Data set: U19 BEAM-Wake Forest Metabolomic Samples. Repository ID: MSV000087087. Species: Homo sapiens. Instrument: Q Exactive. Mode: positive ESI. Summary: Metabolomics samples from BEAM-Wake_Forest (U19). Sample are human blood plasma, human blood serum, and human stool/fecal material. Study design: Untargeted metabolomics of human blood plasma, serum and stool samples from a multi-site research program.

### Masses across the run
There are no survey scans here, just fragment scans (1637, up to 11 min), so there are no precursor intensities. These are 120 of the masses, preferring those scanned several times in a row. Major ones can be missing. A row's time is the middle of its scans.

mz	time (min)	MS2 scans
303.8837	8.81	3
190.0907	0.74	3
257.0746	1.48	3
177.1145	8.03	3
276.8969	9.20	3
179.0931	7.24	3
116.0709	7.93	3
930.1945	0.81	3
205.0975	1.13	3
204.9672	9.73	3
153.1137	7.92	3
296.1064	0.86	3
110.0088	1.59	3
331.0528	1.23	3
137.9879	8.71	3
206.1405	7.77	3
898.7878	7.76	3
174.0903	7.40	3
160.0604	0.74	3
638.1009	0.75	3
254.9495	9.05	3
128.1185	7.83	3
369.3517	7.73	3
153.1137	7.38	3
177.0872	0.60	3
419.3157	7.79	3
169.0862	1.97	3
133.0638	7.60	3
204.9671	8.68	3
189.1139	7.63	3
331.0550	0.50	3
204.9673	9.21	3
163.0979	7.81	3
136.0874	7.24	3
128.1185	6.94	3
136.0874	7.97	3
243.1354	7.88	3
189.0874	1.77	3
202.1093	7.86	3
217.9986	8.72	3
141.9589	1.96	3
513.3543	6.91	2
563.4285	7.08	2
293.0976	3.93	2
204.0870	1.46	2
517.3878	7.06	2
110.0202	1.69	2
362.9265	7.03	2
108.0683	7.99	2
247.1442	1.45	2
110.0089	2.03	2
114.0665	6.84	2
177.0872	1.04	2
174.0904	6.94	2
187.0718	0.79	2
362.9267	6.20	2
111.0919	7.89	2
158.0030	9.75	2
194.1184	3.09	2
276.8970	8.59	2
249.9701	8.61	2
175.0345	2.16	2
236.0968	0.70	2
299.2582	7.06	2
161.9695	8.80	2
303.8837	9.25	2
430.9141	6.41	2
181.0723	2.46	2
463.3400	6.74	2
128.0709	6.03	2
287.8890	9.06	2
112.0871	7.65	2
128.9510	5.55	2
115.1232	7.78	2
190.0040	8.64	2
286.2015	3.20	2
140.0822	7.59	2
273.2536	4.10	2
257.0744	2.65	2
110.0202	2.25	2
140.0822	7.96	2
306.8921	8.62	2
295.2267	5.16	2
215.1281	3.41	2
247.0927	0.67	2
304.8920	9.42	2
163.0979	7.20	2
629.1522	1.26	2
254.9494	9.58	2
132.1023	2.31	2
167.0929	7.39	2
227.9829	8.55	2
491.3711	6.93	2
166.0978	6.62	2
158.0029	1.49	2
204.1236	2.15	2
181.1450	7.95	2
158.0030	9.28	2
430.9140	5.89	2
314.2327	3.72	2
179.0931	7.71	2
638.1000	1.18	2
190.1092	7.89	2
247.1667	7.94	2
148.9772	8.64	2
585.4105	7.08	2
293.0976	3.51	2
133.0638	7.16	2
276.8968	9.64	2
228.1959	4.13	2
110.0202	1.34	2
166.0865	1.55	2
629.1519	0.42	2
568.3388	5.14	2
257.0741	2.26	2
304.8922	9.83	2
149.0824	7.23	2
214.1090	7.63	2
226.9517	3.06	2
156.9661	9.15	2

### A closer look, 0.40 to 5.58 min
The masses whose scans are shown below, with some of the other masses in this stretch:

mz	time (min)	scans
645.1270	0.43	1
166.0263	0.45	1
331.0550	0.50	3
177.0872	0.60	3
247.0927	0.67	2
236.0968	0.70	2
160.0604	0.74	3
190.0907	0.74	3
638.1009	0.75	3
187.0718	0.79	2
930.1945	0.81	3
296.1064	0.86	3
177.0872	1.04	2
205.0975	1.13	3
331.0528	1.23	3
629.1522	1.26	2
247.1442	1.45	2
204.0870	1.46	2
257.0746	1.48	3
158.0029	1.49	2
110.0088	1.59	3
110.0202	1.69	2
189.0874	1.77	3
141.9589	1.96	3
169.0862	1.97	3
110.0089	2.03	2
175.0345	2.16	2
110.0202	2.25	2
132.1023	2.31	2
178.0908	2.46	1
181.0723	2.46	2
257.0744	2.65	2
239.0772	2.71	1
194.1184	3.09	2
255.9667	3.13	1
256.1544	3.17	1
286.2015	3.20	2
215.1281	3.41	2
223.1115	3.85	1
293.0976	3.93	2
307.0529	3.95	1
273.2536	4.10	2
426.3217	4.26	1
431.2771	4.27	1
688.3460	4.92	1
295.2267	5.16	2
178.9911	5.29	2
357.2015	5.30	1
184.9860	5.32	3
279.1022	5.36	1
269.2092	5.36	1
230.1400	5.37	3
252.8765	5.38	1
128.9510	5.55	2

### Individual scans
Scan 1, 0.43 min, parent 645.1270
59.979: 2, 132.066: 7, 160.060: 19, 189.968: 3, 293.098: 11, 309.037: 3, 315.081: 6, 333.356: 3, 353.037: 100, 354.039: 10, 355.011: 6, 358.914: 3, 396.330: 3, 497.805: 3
Small ions: 160.060 C6H10NO4+, 132.066 C5H10NO3+.

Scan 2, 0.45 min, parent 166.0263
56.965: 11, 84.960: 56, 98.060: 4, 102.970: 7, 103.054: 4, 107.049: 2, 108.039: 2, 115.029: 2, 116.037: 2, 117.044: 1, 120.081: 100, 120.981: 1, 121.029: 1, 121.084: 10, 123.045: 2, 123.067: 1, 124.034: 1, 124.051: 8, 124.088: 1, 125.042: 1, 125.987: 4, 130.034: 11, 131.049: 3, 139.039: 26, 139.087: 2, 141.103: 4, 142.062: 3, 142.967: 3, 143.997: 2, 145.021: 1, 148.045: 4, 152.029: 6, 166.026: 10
Not annotated.

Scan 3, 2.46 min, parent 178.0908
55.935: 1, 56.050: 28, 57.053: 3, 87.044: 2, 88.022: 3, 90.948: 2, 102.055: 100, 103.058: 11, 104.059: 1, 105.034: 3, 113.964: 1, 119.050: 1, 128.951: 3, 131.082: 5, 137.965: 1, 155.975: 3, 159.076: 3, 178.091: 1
Likely formula C7H15NO2S ([M+H]+, ion C7H16NO2S+). Estimated probability 0.89. Class: Carboxylic acids and derivatives.
Assigned peaks:
- m/z 56.050 C3H6N+
- m/z 102.055 C4H8NO2+ (loss of C3H8S)
- m/z 178.091 C7H16NO2S+ (precursor)

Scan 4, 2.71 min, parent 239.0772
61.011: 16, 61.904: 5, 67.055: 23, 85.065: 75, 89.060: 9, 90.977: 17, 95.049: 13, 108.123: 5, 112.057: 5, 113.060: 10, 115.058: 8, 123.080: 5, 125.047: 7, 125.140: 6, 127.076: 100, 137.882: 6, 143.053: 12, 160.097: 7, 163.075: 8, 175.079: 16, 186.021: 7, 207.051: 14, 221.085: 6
Neutral losses: CH4O to 207.051. Candidate ion formulas, none certain: C9H19O3S2+, score 0.75. The first would be C9H18O3S2 as [M+H]+. Under C9H19O3S2+: assigned product ions: 207.051 C8H15O2S2+, 175.079 C8H15O2S+, 143.053 C7H11OS+, 127.076 C7H11O2+, 123.080 C8H11O+, 115.058 C6H11S+, 113.060 C6H9O2+, 95.049 C6H7O+, 89.060 C4H9O2+, 85.065 C5H9O+, 67.055 C5H7+, 61.011 C2H5S+.

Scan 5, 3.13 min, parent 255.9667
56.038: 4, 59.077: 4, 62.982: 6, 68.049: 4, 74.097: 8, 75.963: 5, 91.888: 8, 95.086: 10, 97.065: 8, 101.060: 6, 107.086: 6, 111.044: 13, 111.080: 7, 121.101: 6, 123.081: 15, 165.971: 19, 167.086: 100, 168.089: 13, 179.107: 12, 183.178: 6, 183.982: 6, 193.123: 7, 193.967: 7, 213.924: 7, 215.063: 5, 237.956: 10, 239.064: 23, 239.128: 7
Neutral losses: H2O to 237.956.

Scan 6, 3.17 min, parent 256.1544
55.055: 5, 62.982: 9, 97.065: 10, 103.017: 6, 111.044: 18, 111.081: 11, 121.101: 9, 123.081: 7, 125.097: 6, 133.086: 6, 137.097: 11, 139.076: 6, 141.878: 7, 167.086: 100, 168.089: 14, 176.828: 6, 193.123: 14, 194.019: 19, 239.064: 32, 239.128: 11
Likely formula C13H18O4 ([M+NH4]+, ion C13H22NO4+). Estimated probability 0.91. Class: Benzene and substituted derivatives. This scan alone may not settle the call.
Candidates for C13H18O4 [M+NH4]+, with the chance of each:
- 2-(2-ethoxyethoxy)ethyl benzoate, CCOCCOCCOC(=O)c1ccccc1, p=0.20
- not listed, p=0.80
Assigned peaks:
- m/z 55.055 C4H7+
- m/z 97.065 C6H9O+
- m/z 111.044 C6H7O2+
- m/z 111.081 C7H11O+
- m/z 121.101 C9H13+
- m/z 123.081 C8H11O+
- m/z 125.097 C8H13O+
- m/z 133.086 C6H13O3+
- m/z 137.097 C9H13O+
- m/z 139.076 C8H11O2+
- m/z 167.086 C13H11+
- m/z 193.123 C12H17O2+ (loss of CH5NO2)
- m/z 239.128 C13H19O4+ (loss of NH3)

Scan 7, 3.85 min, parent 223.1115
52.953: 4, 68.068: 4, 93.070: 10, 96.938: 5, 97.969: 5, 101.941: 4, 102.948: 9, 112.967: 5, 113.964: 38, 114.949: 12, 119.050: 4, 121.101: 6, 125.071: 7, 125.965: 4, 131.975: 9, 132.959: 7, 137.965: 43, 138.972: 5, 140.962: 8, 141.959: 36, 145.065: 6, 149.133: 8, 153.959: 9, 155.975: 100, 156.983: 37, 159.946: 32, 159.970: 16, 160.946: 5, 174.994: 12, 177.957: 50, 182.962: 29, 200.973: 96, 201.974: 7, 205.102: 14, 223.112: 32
Neutral losses: H2O to 205.102. Small ions: 149.133 C11H17+, 121.101 C9H13+, 93.070 C7H9+.

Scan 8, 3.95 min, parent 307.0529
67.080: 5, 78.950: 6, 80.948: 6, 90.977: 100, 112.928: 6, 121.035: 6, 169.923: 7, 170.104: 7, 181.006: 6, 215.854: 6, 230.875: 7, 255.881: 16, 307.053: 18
Reads as inorganic or metal-containing ion. Estimated probability 0.65.

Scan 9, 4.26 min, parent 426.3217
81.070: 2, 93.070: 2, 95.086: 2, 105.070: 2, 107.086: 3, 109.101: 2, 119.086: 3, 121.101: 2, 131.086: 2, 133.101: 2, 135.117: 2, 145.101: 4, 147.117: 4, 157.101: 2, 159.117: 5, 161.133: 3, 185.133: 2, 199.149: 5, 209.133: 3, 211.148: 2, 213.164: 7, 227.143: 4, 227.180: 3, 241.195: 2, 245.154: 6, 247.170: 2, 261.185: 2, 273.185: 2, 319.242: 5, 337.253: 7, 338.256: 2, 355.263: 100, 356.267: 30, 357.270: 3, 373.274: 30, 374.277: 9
[M+NH4]+ of cholic acid (C24H40O5); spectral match. CC(CCC(=O)O)C1CCC2C3C(O)CC4CC(O)CCC4(C)C3CC(O)C12C. Belongs to Lipids and lipid-like molecules > Steroids and steroid derivatives.
Assigned peaks:
- m/z 81.070 C6H9+
- m/z 93.070 C7H9+
- m/z 95.086 C7H11+
- m/z 105.070 C8H9+
- m/z 107.086 C8H11+
- m/z 119.086 C9H11+
- m/z 121.101 C9H13+
- m/z 131.086 C10H11+
- m/z 133.101 C10H13+
- m/z 135.117 C10H15+
- m/z 145.101 C11H13+
- m/z 147.117 C11H15+
- m/z 157.101 C12H13+
- m/z 159.117 C12H15+
- m/z 161.133 C12H17+
- m/z 185.133 C14H17+
- m/z 199.149 C15H19+
- m/z 209.133 C16H17+
- m/z 213.164 C16H21+
- m/z 227.143 C16H19O+
- m/z 227.180 C17H23+
- m/z 337.253 C24H33O+
- m/z 355.263 C24H35O2+
- m/z 373.274 C24H37O3+ (loss of 2 H2O + NH3)

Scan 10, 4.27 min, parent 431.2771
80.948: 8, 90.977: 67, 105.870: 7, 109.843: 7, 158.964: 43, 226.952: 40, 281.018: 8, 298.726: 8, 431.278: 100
Elutes with scan 9, and the two masses fit one molecule, C24H40O5, as [M+NH4]+ there and [M+Na]+ here. The ion is then C24H40NaO5+.

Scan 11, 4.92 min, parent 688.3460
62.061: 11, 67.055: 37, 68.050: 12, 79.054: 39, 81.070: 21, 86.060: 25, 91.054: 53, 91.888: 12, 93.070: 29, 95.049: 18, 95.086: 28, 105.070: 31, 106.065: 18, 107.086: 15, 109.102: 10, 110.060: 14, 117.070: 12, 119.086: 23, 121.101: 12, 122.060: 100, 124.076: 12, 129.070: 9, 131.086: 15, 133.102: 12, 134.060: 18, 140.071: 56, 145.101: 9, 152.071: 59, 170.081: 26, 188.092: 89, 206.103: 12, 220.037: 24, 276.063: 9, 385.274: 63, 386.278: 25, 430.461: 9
Tentatively CCC=CCC=CCC=CCC=CCC=CCC=CCCC(=O)OC(CO)COP(=O)(O)OCCNCC1(O)OCC(O)C(O)C1O or a related isomer (C33H54NO12P, [M+H]+). Estimated probability 0.51.
Assigned peaks:
- m/z 62.061 C2H8NO+
- m/z 67.055 C5H7+
- m/z 68.050 C4H6N+
- m/z 79.054 C6H7+
- m/z 81.070 C6H9+
- m/z 86.060 C4H8NO+
- m/z 91.054 C7H7+
- m/z 93.070 C7H9+
- m/z 95.049 C6H7O+
- m/z 95.086 C7H11+
- m/z 105.070 C8H9+
- m/z 106.065 C7H8N+
- m/z 107.086 C8H11+
- m/z 109.102 C8H13+
- m/z 110.060 C6H8NO+
- m/z 117.070 C9H9+
- m/z 119.086 C9H11+
- m/z 121.101 C9H13+
- m/z 122.060 C7H8NO+
- m/z 124.076 C7H10NO+
- m/z 129.070 C10H9+
- m/z 131.086 C10H11+
- m/z 133.102 C10H13+
- m/z 134.060 C8H8NO+
- m/z 140.071 C7H10NO2+
- m/z 145.101 C11H13+
- m/z 152.071 C8H10NO2+
- m/z 170.081 C8H12NO3+
- m/z 188.092 C8H14NO4+
- m/z 206.103 C8H16NO5+
- m/z 220.037 C7H11NO5P+
- m/z 276.063 C10H15NO6P+
- m/z 385.274 C25H37O3+

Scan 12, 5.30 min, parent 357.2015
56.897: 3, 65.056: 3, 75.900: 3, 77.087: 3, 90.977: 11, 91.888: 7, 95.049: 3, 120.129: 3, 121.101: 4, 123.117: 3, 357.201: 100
Small ions: 123.117 C9H15+, 121.101 C9H13+.

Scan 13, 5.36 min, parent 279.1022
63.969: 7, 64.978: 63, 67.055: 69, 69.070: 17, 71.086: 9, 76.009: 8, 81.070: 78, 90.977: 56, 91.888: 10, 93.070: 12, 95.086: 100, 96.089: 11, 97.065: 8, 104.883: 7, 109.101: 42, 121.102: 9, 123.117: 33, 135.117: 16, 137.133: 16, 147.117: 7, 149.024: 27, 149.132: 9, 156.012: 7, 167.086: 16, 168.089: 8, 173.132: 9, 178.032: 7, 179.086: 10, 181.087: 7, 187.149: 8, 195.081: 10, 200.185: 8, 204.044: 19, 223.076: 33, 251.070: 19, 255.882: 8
Neutral losses: C2H4 to 251.070. Small ions: 123.117 C9H15+, 121.102 C9H13+, 109.101 C8H13+, 97.065 C6H9O+, 95.086 C7H11+, 93.070 C7H9+, 81.070 C6H9+, 71.086 C5H11+, 69.070 C5H9+, 67.055 C5H7+. Candidate ion formulas, none certain: C18H15O3+, score 0.48. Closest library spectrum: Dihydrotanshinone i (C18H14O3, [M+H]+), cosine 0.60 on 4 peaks; too weak to name it.

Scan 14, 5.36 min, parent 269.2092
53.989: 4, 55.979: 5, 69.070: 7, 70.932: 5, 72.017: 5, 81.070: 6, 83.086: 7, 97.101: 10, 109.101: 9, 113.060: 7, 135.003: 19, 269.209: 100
Ion formula probably C14H30NaO3+. Another ion of the same compound would help confirm this.

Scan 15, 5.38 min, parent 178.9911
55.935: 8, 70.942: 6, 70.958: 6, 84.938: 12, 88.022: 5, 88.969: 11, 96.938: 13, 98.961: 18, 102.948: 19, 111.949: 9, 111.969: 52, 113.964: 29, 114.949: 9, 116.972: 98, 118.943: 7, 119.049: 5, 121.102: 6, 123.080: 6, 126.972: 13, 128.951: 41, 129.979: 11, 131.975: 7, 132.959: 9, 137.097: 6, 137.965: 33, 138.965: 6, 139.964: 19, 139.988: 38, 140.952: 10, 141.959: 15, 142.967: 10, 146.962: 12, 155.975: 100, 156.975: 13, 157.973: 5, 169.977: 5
Reads as inorganic or metal-containing ion. Estimated probability 0.80.

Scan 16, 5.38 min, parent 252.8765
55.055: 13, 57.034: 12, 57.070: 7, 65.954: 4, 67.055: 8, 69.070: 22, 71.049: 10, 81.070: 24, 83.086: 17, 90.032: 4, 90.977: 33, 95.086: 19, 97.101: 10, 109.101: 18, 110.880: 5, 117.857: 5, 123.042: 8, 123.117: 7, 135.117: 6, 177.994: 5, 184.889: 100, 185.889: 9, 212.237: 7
Reads as inorganic or metal-containing ion. Estimated probability 0.80.

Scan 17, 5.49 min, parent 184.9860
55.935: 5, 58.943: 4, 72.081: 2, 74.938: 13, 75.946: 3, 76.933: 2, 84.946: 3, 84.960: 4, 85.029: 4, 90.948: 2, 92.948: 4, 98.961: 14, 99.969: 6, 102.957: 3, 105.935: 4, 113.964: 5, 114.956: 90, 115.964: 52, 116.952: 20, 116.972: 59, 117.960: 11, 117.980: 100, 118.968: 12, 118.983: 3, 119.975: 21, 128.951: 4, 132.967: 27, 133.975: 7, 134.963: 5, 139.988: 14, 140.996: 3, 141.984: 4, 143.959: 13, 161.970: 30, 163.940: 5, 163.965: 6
Reads as inorganic or metal-containing ion. Estimated probability 0.80.

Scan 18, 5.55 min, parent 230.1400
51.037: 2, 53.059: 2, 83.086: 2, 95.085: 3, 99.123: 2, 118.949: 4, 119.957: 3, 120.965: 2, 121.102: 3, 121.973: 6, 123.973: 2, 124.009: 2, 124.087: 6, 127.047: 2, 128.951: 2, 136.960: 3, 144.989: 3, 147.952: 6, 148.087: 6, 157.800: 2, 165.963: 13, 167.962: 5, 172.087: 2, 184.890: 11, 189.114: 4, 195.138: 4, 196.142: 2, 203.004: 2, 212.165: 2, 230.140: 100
Ion formula probably C12H16N5+. This scan alone may not settle the call.

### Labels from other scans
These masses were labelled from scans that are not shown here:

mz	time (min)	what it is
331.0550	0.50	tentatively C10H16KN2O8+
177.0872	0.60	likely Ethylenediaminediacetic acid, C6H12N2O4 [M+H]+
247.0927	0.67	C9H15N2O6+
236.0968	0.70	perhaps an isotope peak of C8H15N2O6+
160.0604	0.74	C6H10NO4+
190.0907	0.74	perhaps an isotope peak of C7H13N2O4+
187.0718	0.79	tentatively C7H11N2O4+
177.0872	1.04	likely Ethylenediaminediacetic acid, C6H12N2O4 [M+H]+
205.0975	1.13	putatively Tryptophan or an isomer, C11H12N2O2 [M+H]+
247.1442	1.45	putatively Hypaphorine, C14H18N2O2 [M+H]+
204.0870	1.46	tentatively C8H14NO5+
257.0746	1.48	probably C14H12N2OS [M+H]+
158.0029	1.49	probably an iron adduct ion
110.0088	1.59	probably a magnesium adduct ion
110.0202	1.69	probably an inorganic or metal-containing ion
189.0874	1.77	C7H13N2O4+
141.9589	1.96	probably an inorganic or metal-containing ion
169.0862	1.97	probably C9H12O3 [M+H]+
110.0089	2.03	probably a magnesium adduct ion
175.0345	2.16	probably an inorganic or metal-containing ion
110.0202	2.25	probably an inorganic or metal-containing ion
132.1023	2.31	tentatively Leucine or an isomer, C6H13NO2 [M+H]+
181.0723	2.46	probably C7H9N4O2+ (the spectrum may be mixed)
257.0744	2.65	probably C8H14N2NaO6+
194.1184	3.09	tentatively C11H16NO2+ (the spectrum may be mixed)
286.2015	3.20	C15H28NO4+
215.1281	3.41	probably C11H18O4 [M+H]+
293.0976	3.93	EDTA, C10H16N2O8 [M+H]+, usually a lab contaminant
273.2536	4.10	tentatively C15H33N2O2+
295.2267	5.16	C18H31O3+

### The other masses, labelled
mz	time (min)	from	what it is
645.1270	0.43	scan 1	not assigned
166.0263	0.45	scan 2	not assigned
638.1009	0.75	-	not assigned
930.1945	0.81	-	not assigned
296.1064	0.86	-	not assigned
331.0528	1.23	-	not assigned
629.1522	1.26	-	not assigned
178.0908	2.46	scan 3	probably C7H15NO2S [M+H]+
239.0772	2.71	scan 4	not assigned
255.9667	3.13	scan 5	not assigned
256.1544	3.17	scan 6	probably C13H18O4 [M+NH4]+
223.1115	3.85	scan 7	not assigned
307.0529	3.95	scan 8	probably an inorganic or metal-containing ion
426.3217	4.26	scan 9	putatively cholic acid, C24H40O5 [M+NH4]+
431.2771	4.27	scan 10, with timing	probably [M+Na]+ of the molecule that gives 426.3217 (putatively cholic acid)
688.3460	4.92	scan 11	tentatively CCC=CCC=CCC=CCC=CCC=CCC=CCCC(=O)OC(CO)COP(=O)(O)OCCNCC1(O)OCC(O)C(O)C1O or an isomer, C33H54NO12P [M+H]+
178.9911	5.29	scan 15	probably an inorganic or metal-containing ion
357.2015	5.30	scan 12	not assigned
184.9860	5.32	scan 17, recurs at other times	probably an inorganic or metal-containing ion (perhaps background, or a peak's tail)
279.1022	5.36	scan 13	not assigned
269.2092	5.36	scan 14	tentatively C14H30NaO3+
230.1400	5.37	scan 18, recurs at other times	tentatively C12H16N5+ (perhaps background, or a peak's tail)
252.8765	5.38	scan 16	probably an inorganic or metal-containing ion
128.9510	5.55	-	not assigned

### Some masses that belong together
- At 4.26 min, 2 masses probably come from one molecule, putatively cholic acid (C24H40O5): 426.3217 [M+NH4]+ and 431.2771 [M+Na]+.